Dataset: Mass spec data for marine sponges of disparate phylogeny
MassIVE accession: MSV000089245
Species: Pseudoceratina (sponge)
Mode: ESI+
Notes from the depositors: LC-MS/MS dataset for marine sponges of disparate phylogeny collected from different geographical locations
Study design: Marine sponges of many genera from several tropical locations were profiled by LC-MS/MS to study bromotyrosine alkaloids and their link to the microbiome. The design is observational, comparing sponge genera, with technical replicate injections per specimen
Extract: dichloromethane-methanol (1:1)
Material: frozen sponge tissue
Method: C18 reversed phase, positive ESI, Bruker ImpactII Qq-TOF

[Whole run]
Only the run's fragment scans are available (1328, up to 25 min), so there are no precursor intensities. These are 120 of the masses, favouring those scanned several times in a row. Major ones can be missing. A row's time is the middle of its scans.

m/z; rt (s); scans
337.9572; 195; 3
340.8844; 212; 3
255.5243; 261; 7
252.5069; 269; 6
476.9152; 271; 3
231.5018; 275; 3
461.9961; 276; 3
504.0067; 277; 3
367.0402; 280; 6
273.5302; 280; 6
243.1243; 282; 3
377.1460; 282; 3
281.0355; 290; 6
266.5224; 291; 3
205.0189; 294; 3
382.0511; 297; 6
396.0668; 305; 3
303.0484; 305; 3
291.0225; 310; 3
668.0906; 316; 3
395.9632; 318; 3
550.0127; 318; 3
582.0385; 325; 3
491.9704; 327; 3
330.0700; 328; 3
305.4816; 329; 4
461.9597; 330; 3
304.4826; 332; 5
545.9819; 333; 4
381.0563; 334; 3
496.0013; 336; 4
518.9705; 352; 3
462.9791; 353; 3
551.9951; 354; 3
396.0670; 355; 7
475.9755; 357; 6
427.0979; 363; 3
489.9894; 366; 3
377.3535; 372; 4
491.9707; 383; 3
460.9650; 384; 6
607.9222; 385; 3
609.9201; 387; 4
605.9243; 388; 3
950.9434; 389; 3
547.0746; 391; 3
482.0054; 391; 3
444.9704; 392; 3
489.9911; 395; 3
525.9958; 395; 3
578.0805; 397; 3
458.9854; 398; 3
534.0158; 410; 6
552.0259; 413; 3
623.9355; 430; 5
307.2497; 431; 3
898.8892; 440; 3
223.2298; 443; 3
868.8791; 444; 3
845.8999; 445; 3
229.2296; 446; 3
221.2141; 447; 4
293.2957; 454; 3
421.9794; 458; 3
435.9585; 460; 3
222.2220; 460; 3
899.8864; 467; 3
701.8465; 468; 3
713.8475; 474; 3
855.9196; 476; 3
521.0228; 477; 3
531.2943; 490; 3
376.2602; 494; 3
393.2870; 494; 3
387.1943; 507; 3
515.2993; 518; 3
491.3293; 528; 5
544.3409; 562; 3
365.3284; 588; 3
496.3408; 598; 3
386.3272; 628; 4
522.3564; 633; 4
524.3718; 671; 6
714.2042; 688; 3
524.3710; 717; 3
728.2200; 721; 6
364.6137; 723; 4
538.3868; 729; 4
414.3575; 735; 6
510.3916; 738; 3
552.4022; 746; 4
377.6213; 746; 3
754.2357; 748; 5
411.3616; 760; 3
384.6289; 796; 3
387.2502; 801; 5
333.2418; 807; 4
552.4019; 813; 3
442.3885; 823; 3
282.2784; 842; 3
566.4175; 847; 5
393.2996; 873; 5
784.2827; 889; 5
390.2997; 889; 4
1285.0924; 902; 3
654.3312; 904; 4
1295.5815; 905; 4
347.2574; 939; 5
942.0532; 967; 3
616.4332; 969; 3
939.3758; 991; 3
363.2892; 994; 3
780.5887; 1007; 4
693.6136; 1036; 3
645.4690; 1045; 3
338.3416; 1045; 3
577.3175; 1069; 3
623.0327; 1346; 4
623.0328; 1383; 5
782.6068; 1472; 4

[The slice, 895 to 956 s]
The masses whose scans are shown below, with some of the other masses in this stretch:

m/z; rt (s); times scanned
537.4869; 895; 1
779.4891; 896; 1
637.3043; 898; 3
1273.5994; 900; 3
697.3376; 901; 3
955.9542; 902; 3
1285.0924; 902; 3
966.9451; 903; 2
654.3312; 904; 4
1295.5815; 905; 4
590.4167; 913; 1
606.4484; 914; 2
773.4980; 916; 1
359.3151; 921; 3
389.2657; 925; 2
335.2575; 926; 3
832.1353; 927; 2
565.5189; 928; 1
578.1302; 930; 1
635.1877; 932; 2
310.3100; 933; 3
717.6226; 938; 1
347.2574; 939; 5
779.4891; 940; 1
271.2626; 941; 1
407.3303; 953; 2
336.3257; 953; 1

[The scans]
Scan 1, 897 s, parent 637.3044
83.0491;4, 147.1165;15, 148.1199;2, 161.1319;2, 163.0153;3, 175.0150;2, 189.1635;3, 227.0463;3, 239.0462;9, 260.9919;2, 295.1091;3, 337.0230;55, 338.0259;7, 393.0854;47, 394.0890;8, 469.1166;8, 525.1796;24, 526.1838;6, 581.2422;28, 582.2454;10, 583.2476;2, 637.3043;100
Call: Ion formula probably C33H51O8P2+. (p = 0.58).
Annotated peaks:
- 637.3043 C33H51O8P2+ (precursor)
- 581.2422 C29H43O8P2+ (loss of C4H8)
- 525.1796 C25H35O8P2+
- 469.1166 C21H27O8P2+
- 393.0854 C15H23O8P2+
- 227.0463 C10H12O4P+
- 189.1635 C14H21+
- 163.0153 C5H8O4P+
- 147.1165 C11H15+
- 83.0491 C5H7O+

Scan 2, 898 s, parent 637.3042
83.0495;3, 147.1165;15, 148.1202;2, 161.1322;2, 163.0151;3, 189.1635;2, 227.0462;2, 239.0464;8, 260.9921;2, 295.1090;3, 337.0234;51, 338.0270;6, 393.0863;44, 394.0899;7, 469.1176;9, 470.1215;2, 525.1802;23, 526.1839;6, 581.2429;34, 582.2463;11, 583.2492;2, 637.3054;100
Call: Ion formula probably C33H51O8P2+. (p = 0.58).
Annotated peaks:
- 637.3054 C33H51O8P2+ (precursor)
- 581.2429 C29H43O8P2+ (loss of C4H8)
- 525.1802 C25H35O8P2+
- 469.1176 C21H27O8P2+
- 393.0863 C15H23O8P2+
- 189.1635 C14H21+
- 163.0151 C5H8O4P+
- 147.1165 C11H15+
- 83.0495 C5H7O+

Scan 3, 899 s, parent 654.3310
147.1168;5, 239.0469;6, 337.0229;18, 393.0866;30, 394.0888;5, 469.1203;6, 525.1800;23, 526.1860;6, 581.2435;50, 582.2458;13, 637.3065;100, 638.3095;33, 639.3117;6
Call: Ion formula probably C33H54NO8P2+. The call may need more than this one scan. (p = 0.60).
Structure candidates for C33H50O8P2 [M+NH4]+, most likely first:
- 0.30 CC(C)(C)c1ccc(OP2(=O)OCC3(CO2)COP(=O)(Oc2ccc(C(C)(C)C)cc2C(C)(C)C)OC3)c(C(C)(C)C)c1
- 0.70 none of these
Annotated peaks:
- 637.3065 C33H51O8P2+ (loss of NH3)
- 581.2435 C29H43O8P2+ (loss of C4H11N)
- 525.1800 C25H35O8P2+
- 469.1203 C21H27O8P2+
- 393.0866 C15H23O8P2+
- 147.1168 C11H15+

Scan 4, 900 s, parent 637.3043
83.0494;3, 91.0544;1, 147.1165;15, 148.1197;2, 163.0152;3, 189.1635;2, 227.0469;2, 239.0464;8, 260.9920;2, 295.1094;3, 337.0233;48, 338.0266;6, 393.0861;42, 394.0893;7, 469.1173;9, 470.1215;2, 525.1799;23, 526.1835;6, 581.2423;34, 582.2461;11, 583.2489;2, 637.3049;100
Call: Ion formula probably C33H51O8P2+. (p = 0.58).
Annotated peaks:
- 637.3049 C33H51O8P2+ (precursor)
- 581.2423 C29H43O8P2+ (loss of C4H8)
- 525.1799 C25H35O8P2+
- 469.1173 C21H27O8P2+
- 393.0861 C15H23O8P2+
- 189.1635 C14H21+
- 163.0152 C5H8O4P+
- 147.1165 C11H15+
- 83.0494 C5H7O+

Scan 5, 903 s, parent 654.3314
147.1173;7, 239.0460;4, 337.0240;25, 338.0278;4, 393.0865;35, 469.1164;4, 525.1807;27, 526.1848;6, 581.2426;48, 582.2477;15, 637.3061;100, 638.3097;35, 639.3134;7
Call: Ion formula probably C33H54NO8P2+. The call may need more than this one scan. (p = 0.63).
Structure candidates for C33H50O8P2 [M+NH4]+, most likely first:
- 0.30 CC(C)(C)c1ccc(OP2(=O)OCC3(CO2)COP(=O)(Oc2ccc(C(C)(C)C)cc2C(C)(C)C)OC3)c(C(C)(C)C)c1
- 0.70 none of these
Annotated peaks:
- 637.3061 C33H51O8P2+ (loss of NH3)
- 581.2426 C29H43O8P2+ (loss of C4H11N)
- 525.1807 C25H35O8P2+
- 469.1164 C21H27O8P2+
- 393.0865 C15H23O8P2+
- 147.1173 C11H15+

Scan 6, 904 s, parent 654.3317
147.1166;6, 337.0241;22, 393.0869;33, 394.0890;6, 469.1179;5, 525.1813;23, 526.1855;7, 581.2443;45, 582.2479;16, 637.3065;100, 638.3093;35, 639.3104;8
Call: Ion formula probably C33H54NO8P2+. The call may need more than this one scan. (p = 0.61).
Structure candidates for C33H50O8P2 [M+NH4]+, most likely first:
- 0.30 CC(C)(C)c1ccc(OP2(=O)OCC3(CO2)COP(=O)(Oc2ccc(C(C)(C)C)cc2C(C)(C)C)OC3)c(C(C)(C)C)c1
- 0.70 none of these
Annotated peaks:
- 637.3065 C33H51O8P2+ (loss of NH3)
- 581.2443 C29H43O8P2+ (loss of C4H11N)
- 525.1813 C25H35O8P2+
- 469.1179 C21H27O8P2+
- 393.0869 C15H23O8P2+
- 147.1166 C11H15+

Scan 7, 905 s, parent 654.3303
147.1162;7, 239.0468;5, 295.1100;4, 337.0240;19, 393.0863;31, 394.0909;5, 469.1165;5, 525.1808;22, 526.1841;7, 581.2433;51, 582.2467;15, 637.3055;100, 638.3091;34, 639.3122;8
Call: Ion formula probably C33H54NO8P2+. The call may need more than this one scan. (p = 0.54).
Structure candidates for C33H50O8P2 [M+NH4]+, most likely first:
- 0.25 CC(C)(C)c1ccc(OP2(=O)OCC3(CO2)COP(=O)(Oc2ccc(C(C)(C)C)cc2C(C)(C)C)OC3)c(C(C)(C)C)c1
- 0.75 none of these
Annotated peaks:
- 637.3055 C33H51O8P2+ (loss of NH3)
- 581.2433 C29H43O8P2+ (loss of C4H11N)
- 525.1808 C25H35O8P2+
- 469.1165 C21H27O8P2+
- 393.0863 C15H23O8P2+
- 147.1162 C11H15+

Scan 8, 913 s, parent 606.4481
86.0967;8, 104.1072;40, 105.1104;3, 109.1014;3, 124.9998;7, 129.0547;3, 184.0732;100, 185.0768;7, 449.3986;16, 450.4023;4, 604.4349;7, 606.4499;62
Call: [M+H]+ of LPC 24:1, C32H64NO7P (rule-based lipid annotation).
Annotated peaks:
- 606.4499 C32H65NO7P+ (precursor)
- 449.3986 C29H53O3+
- 184.0732 C5H15NO4P+
- 124.9998 C2H6O4P+
- 104.1072 C5H14NO+
- 86.0967 C5H12N+

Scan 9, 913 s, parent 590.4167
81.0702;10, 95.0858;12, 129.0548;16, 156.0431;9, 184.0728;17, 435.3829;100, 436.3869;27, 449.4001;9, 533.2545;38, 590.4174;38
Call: Ion formula probably C31H61NO7P+. (p = 0.82).
Annotated peaks:
- 590.4174 C31H61NO7P+ (precursor)
- 449.4001 C29H53O3+
- 435.3829 C28H51O3+
- 184.0728 C5H15NO4P+
- 129.0548 C6H9O3+
- 95.0858 C7H11+
- 81.0702 C6H9+

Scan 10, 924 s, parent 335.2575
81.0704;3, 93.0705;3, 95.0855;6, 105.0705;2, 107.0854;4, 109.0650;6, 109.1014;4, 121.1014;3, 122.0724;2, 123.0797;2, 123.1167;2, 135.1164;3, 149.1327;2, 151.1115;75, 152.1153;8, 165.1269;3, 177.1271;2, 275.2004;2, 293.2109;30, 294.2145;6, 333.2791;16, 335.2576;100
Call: Ion formula probably C21H35O3+. (p = 0.62).
Annotated peaks:
- 335.2576 C21H35O3+ (precursor)
- 293.2109 C18H29O3+ (loss of C3H6)
- 151.1115 C10H15O+
- 135.1164 C10H15+
- 121.1014 C9H13+
- 109.1014 C8H13+
- 109.0650 C7H9O+
- 107.0854 C8H11+
- 95.0855 C7H11+
- 93.0705 C7H9+
- 81.0704 C6H9+

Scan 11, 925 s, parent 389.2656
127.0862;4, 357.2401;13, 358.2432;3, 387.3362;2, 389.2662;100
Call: Ion formula probably C24H37O4+. This scan alone may not settle the call. (p = 0.54).
Annotated peaks:
- 389.2662 C24H37O4+ (precursor)
- 357.2401 C23H33O3+ (loss of CH4O)

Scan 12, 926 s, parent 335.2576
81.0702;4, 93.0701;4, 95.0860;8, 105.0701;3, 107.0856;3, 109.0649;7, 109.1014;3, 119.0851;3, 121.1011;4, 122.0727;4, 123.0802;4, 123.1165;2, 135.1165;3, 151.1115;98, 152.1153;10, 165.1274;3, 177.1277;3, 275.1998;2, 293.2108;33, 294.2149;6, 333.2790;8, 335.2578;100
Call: Ion formula probably C21H35O3+. (p = 0.62).
Annotated peaks:
- 335.2578 C21H35O3+ (precursor)
- 293.2108 C18H29O3+ (loss of C3H6)
- 151.1115 C10H15O+
- 121.1011 C9H13+
- 109.0649 C7H9O+
- 95.0860 C7H11+
- 93.0701 C7H9+
- 81.0702 C6H9+

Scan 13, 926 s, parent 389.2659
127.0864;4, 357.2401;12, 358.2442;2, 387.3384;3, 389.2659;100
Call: Ion formula probably C24H37O4+. This scan alone may not settle the call. (p = 0.63).
Annotated peaks:
- 389.2659 C24H37O4+ (precursor)
- 357.2401 C23H33O3+ (loss of CH4O)

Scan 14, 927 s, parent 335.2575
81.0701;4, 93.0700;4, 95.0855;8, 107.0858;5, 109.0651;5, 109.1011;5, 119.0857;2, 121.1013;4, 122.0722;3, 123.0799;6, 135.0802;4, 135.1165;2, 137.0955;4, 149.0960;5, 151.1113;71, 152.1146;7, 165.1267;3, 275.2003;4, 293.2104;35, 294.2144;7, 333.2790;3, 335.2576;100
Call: Ion formula probably C21H35O3+. (p = 0.62).
Annotated peaks:
- 335.2576 C21H35O3+ (precursor)
- 293.2104 C18H29O3+ (loss of C3H6)
- 275.2003 C18H27O2+ (loss of C3H8O)
- 151.1113 C10H15O+
- 149.0960 C10H13O+
- 137.0955 C9H13O+
- 135.0802 C9H11O+
- 123.0799 C8H11O+
- 121.1013 C9H13+
- 109.1011 C8H13+
- 109.0651 C7H9O+
- 107.0858 C8H11+
- 95.0855 C7H11+
- 93.0700 C7H9+
- 81.0701 C6H9+

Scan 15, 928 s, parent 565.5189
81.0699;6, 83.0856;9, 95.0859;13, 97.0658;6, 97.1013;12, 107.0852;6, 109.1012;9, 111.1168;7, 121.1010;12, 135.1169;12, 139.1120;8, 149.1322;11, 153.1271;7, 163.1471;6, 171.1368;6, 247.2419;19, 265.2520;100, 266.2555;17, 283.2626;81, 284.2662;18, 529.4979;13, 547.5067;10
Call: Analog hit: DG 36:2 | [M+H]+ | delta -56.0262 | -C3H4O. (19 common, 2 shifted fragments) Likely C36H68O4, observed as [M+H]+. The scaffold is a hypothesis.
Annotated peaks:
- 547.5067 C36H67O3+ (loss of H2O)
- 529.4979 C36H65O2+ (loss of 2 H2O)
- 283.2626 C18H35O2+
- 265.2520 C18H33O+
- 247.2419 C18H31+
- 171.1368 C10H19O2+
- 163.1471 C12H19+
- 153.1271 C10H17O+
- 149.1322 C11H17+
- 139.1120 C9H15O+
- 135.1169 C10H15+
- 121.1010 C9H13+
- 111.1168 C8H15+
- 109.1012 C8H13+
- 97.1013 C7H13+
- 95.0859 C7H11+
- 83.0856 C6H11+
- 81.0699 C6H9+

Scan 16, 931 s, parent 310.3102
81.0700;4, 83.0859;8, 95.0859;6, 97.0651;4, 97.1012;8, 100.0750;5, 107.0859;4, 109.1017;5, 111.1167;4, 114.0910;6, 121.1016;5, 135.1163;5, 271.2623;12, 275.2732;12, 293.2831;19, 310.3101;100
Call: Ion formula C20H40NO+; adduct and structure open. (p = 0.99).
Annotated peaks:
- 310.3101 C20H40NO+ (precursor)
- 293.2831 C20H37O+ (loss of NH3)
- 275.2732 C20H35+ (loss of H2O + NH3)
- 135.1163 C10H15+
- 121.1016 C9H13+
- 114.0910 C6H12NO+
- 111.1167 C8H15+
- 109.1017 C8H13+
- 107.0859 C8H11+
- 100.0750 C5H10NO+
- 97.1012 C7H13+
- 97.0651 C6H9O+
- 95.0859 C7H11+
- 83.0859 C6H11+
- 81.0700 C6H9+

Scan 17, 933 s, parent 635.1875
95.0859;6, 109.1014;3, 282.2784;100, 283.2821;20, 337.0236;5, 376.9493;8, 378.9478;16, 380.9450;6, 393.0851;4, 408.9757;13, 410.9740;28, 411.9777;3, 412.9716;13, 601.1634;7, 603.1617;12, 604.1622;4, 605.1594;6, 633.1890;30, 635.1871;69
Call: Precursor loses CH4O to 603.1617. Small ions: 95.0859 C7H11+.

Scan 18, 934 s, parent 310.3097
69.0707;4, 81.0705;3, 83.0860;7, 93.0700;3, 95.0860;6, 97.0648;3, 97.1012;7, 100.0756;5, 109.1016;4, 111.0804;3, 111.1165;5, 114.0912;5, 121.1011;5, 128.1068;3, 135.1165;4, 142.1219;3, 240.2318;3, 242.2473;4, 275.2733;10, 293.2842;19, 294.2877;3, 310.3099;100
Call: Likely the lipid FA 20:1 amide (C20H39NO, [M+H]+). (p = 0.88).
Annotated peaks:
- 310.3099 C20H40NO+ (precursor)
- 293.2842 C20H37O+ (loss of NH3)
- 275.2733 C20H35+ (loss of H2O + NH3)
- 242.2473 C15H32NO+ (loss of C5H8)
- 240.2318 C15H30NO+ (loss of C5H10)
- 142.1219 C8H16NO+
- 135.1165 C10H15+
- 128.1068 C7H14NO+
- 121.1011 C9H13+
- 114.0912 C6H12NO+
- 111.1165 C8H15+
- 111.0804 C7H11O+
- 109.1016 C8H13+
- 100.0756 C5H10NO+
- 97.1012 C7H13+
- 97.0648 C6H9O+
- 95.0860 C7H11+
- 93.0700 C7H9+
- 83.0860 C6H11+
- 81.0705 C6H9+
- 69.0707 C5H9+

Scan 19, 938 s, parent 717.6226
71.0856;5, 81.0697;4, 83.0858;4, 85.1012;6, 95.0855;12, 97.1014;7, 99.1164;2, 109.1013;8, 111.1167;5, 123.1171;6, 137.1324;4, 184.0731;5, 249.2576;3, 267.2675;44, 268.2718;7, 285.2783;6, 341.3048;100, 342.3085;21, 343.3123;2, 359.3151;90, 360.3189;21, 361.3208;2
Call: Ion formula C42H85O8+; adduct and structure open. (p = 1.00).
Annotated peaks:
- 359.3151 C21H43O4+
- 341.3048 C21H41O3+
- 285.2783 C18H37O2+
- 267.2675 C18H35O+
- 123.1171 C9H15+
- 111.1167 C8H15+
- 109.1013 C8H13+
- 97.1014 C7H13+
- 95.0855 C7H11+
- 85.1012 C6H13+
- 83.0858 C6H11+
- 81.0697 C6H9+
- 71.0856 C5H11+

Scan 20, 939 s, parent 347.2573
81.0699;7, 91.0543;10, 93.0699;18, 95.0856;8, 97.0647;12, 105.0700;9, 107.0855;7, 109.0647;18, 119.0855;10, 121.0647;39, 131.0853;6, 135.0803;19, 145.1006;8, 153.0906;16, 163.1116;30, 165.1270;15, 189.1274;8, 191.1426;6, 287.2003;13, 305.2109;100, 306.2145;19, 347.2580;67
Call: Ion formula C22H35O3+; adduct and structure open. (p = 0.98).
Annotated peaks:
- 347.2580 C22H35O3+ (precursor)
- 305.2109 C19H29O3+ (loss of C3H6)
- 287.2003 C19H27O2+ (loss of C3H8O)
- 191.1426 C13H19O+
- 189.1274 C13H17O+
- 165.1270 C11H17O+
- 163.1116 C11H15O+
- 153.0906 C9H13O2+
- 145.1006 C11H13+
- 135.0803 C9H11O+
- 131.0853 C10H11+
- 121.0647 C8H9O+
- 119.0855 C9H11+
- 109.0647 C7H9O+
- 107.0855 C8H11+
- 105.0700 C8H9+
- 97.0647 C6H9O+
- 95.0856 C7H11+
- 93.0699 C7H9+
- 91.0543 C7H7+
- 81.0699 C6H9+

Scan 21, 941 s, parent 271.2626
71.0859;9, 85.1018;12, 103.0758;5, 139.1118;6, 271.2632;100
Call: Ion C17H35O2+, likely [M+H]+ of C17H34O2; structure open. (p = 0.85). Class: Fatty Acyls.
Annotated peaks:
- 271.2632 C17H35O2+ (precursor)
- 139.1118 C9H15O+
- 103.0758 C5H11O2+
- 85.1018 C6H13+
- 71.0859 C5H11+

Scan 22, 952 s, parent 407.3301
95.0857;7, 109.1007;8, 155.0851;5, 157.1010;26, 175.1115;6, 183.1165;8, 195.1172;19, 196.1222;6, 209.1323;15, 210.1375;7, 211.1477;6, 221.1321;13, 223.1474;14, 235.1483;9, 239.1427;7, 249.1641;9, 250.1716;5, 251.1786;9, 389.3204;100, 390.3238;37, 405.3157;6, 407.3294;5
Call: Ion formula probably C29H43O+. (p = 0.78).
Annotated peaks:
- 407.3294 C29H43O+ (precursor)
- 389.3204 C29H41+ (loss of H2O)
- 251.1786 C19H23+
- 249.1641 C19H21+
- 239.1427 C17H19O+
- 235.1483 C18H19+
- 223.1474 C17H19+
- 221.1321 C17H17+
- 211.1477 C16H19+
- 209.1323 C16H17+
- 195.1172 C15H15+
- 183.1165 C14H15+
- 175.1115 C12H15O+
- 157.1010 C12H13+
- 155.0851 C12H11+
- 109.1007 C8H13+
- 95.0857 C7H11+

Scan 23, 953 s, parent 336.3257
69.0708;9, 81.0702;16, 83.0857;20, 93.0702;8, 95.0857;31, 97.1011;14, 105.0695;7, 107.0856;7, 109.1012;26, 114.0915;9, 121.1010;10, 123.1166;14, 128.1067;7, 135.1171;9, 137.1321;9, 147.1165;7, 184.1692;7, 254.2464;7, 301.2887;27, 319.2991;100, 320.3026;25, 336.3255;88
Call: Ion formula C22H42NO+; adduct and structure open. (p = 0.98).
Annotated peaks:
- 336.3255 C22H42NO+ (precursor)
- 319.2991 C22H39O+ (loss of NH3)
- 301.2887 C22H37+ (loss of H2O + NH3)
- 254.2464 C16H32NO+ (loss of C6H10)
- 184.1692 C11H22NO+
- 147.1165 C11H15+
- 137.1321 C10H17+
- 135.1171 C10H15+
- 128.1067 C7H14NO+
- 123.1166 C9H15+
- 121.1010 C9H13+
- 114.0915 C6H12NO+
- 109.1012 C8H13+
- 107.0856 C8H11+
- 105.0695 C8H9+
- 97.1011 C7H13+
- 95.0857 C7H11+
- 93.0702 C7H9+
- 83.0857 C6H11+
- 81.0702 C6H9+
- 69.0708 C5H9+

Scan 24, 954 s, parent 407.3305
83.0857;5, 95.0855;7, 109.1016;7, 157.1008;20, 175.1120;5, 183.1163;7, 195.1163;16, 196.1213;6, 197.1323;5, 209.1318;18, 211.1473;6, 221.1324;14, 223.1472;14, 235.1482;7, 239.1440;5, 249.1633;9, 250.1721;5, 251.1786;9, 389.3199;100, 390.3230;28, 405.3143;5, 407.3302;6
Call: Ion formula probably C29H43O+. (p = 0.78). Class: Steroids and steroid derivatives.
Annotated peaks:
- 407.3302 C29H43O+ (precursor)
- 389.3199 C29H41+ (loss of H2O)
- 251.1786 C19H23+
- 249.1633 C19H21+
- 239.1440 C17H19O+
- 235.1482 C18H19+
- 223.1472 C17H19+
- 221.1324 C17H17+
- 211.1473 C16H19+
- 209.1318 C16H17+
- 197.1323 C15H17+
- 195.1163 C15H15+
- 183.1163 C14H15+
- 175.1120 C12H15O+
- 157.1008 C12H13+
- 109.1016 C8H13+
- 95.0855 C7H11+
- 83.0857 C6H11+

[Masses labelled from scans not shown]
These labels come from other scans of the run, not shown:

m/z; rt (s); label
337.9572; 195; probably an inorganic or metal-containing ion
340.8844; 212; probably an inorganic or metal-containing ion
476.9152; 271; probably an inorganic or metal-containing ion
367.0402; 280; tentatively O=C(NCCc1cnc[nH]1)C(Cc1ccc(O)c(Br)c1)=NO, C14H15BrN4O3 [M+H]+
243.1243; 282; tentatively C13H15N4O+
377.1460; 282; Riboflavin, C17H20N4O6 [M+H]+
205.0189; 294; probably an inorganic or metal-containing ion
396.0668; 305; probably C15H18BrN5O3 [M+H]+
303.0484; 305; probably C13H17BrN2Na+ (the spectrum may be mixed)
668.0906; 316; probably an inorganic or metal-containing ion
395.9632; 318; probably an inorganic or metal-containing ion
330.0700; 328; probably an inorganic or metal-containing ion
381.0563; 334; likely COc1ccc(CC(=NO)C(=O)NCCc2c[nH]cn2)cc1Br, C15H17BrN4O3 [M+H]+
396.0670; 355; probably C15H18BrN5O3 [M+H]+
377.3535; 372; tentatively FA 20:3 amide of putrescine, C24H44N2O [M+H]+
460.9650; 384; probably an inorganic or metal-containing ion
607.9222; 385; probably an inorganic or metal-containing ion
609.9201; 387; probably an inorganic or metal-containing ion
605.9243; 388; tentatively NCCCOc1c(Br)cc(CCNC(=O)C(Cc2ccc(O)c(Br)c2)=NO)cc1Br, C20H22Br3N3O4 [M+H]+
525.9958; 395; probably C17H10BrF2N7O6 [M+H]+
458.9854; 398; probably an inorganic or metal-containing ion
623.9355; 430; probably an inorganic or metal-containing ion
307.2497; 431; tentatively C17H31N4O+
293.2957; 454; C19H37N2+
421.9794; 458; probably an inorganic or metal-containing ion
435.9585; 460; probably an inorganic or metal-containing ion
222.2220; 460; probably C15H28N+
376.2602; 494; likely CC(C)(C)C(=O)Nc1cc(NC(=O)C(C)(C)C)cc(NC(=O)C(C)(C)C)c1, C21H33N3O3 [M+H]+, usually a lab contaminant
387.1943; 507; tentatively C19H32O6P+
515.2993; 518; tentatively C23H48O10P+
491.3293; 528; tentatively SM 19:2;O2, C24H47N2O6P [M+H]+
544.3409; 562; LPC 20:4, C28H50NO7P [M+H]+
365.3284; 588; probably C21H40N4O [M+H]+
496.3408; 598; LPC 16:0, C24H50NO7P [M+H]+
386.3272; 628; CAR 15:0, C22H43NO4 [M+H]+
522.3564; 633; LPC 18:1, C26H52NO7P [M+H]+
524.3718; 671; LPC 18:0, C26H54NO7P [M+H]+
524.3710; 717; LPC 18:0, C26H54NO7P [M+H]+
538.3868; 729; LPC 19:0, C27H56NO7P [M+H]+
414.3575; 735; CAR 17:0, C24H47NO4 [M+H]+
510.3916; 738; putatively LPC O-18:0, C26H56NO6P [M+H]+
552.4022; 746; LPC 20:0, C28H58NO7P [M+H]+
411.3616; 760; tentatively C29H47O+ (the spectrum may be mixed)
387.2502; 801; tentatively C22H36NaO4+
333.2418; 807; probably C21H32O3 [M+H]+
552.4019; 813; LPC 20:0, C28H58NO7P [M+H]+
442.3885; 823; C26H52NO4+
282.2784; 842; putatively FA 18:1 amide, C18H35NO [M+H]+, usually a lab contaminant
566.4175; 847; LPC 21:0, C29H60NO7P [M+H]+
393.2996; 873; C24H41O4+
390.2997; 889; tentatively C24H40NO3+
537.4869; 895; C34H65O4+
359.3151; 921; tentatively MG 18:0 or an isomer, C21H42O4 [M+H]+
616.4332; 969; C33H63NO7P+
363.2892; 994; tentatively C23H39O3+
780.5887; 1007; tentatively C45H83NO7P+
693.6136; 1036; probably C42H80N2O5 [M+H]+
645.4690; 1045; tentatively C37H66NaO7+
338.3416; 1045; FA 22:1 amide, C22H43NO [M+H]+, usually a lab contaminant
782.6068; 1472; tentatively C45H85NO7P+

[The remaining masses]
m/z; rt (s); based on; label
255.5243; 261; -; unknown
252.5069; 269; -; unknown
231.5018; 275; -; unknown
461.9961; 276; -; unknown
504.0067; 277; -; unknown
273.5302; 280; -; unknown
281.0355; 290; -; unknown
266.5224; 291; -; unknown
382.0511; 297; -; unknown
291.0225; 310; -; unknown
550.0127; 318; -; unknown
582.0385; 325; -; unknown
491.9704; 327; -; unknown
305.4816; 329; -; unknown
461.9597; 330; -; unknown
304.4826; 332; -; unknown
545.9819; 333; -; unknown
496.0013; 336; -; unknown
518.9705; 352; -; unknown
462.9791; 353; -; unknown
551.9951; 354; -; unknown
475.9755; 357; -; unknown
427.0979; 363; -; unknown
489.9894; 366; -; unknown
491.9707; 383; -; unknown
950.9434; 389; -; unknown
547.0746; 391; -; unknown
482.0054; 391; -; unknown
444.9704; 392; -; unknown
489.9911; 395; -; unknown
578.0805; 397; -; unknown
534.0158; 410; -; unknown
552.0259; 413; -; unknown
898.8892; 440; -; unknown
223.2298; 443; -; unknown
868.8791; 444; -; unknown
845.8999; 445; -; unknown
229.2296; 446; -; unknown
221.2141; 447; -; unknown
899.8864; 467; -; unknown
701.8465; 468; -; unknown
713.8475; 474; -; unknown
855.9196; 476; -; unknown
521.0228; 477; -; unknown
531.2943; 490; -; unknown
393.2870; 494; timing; probably [M+NH4]+ of the molecule that gives 376.2602 (C21H33N3O3), usually a lab contaminant
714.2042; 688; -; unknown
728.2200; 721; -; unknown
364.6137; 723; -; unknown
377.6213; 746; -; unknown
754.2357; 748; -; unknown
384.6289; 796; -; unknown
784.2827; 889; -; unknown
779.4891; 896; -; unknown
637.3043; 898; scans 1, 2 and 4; tentatively C33H51O8P2+
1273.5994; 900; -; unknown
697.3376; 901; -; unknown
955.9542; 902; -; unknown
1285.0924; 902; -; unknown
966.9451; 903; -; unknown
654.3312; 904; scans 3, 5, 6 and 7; tentatively C33H54NO8P2+
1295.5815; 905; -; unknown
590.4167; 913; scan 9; tentatively C31H61NO7P+
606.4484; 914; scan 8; LPC 24:1, C32H64NO7P [M+H]+
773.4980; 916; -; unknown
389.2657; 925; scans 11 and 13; tentatively C24H37O4+
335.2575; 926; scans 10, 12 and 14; tentatively C21H35O3+
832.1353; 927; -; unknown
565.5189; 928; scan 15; probably C36H68O4 [M+H]+
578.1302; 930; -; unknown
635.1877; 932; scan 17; unknown
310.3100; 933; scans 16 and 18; likely FA 20:1 amide, C20H39NO [M+H]+, usually a lab contaminant
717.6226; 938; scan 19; C42H85O8+
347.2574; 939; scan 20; C22H35O3+
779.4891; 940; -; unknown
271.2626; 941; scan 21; probably C17H34O2 [M+H]+
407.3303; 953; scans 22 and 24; tentatively C29H43O+
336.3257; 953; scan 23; C22H42NO+
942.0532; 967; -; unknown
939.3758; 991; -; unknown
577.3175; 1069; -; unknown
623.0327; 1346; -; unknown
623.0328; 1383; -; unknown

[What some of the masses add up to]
- At 494 s, 2 masses probably come from one molecule, likely CC(C)(C)C(=O)Nc1cc(NC(=O)C(C)(C)C)cc(NC(=O)C(C)(C)C)c1 (C21H33N3O3), usually a lab contaminant: 376.2602 [M+H]+ and 393.2870 [M+NH4]+.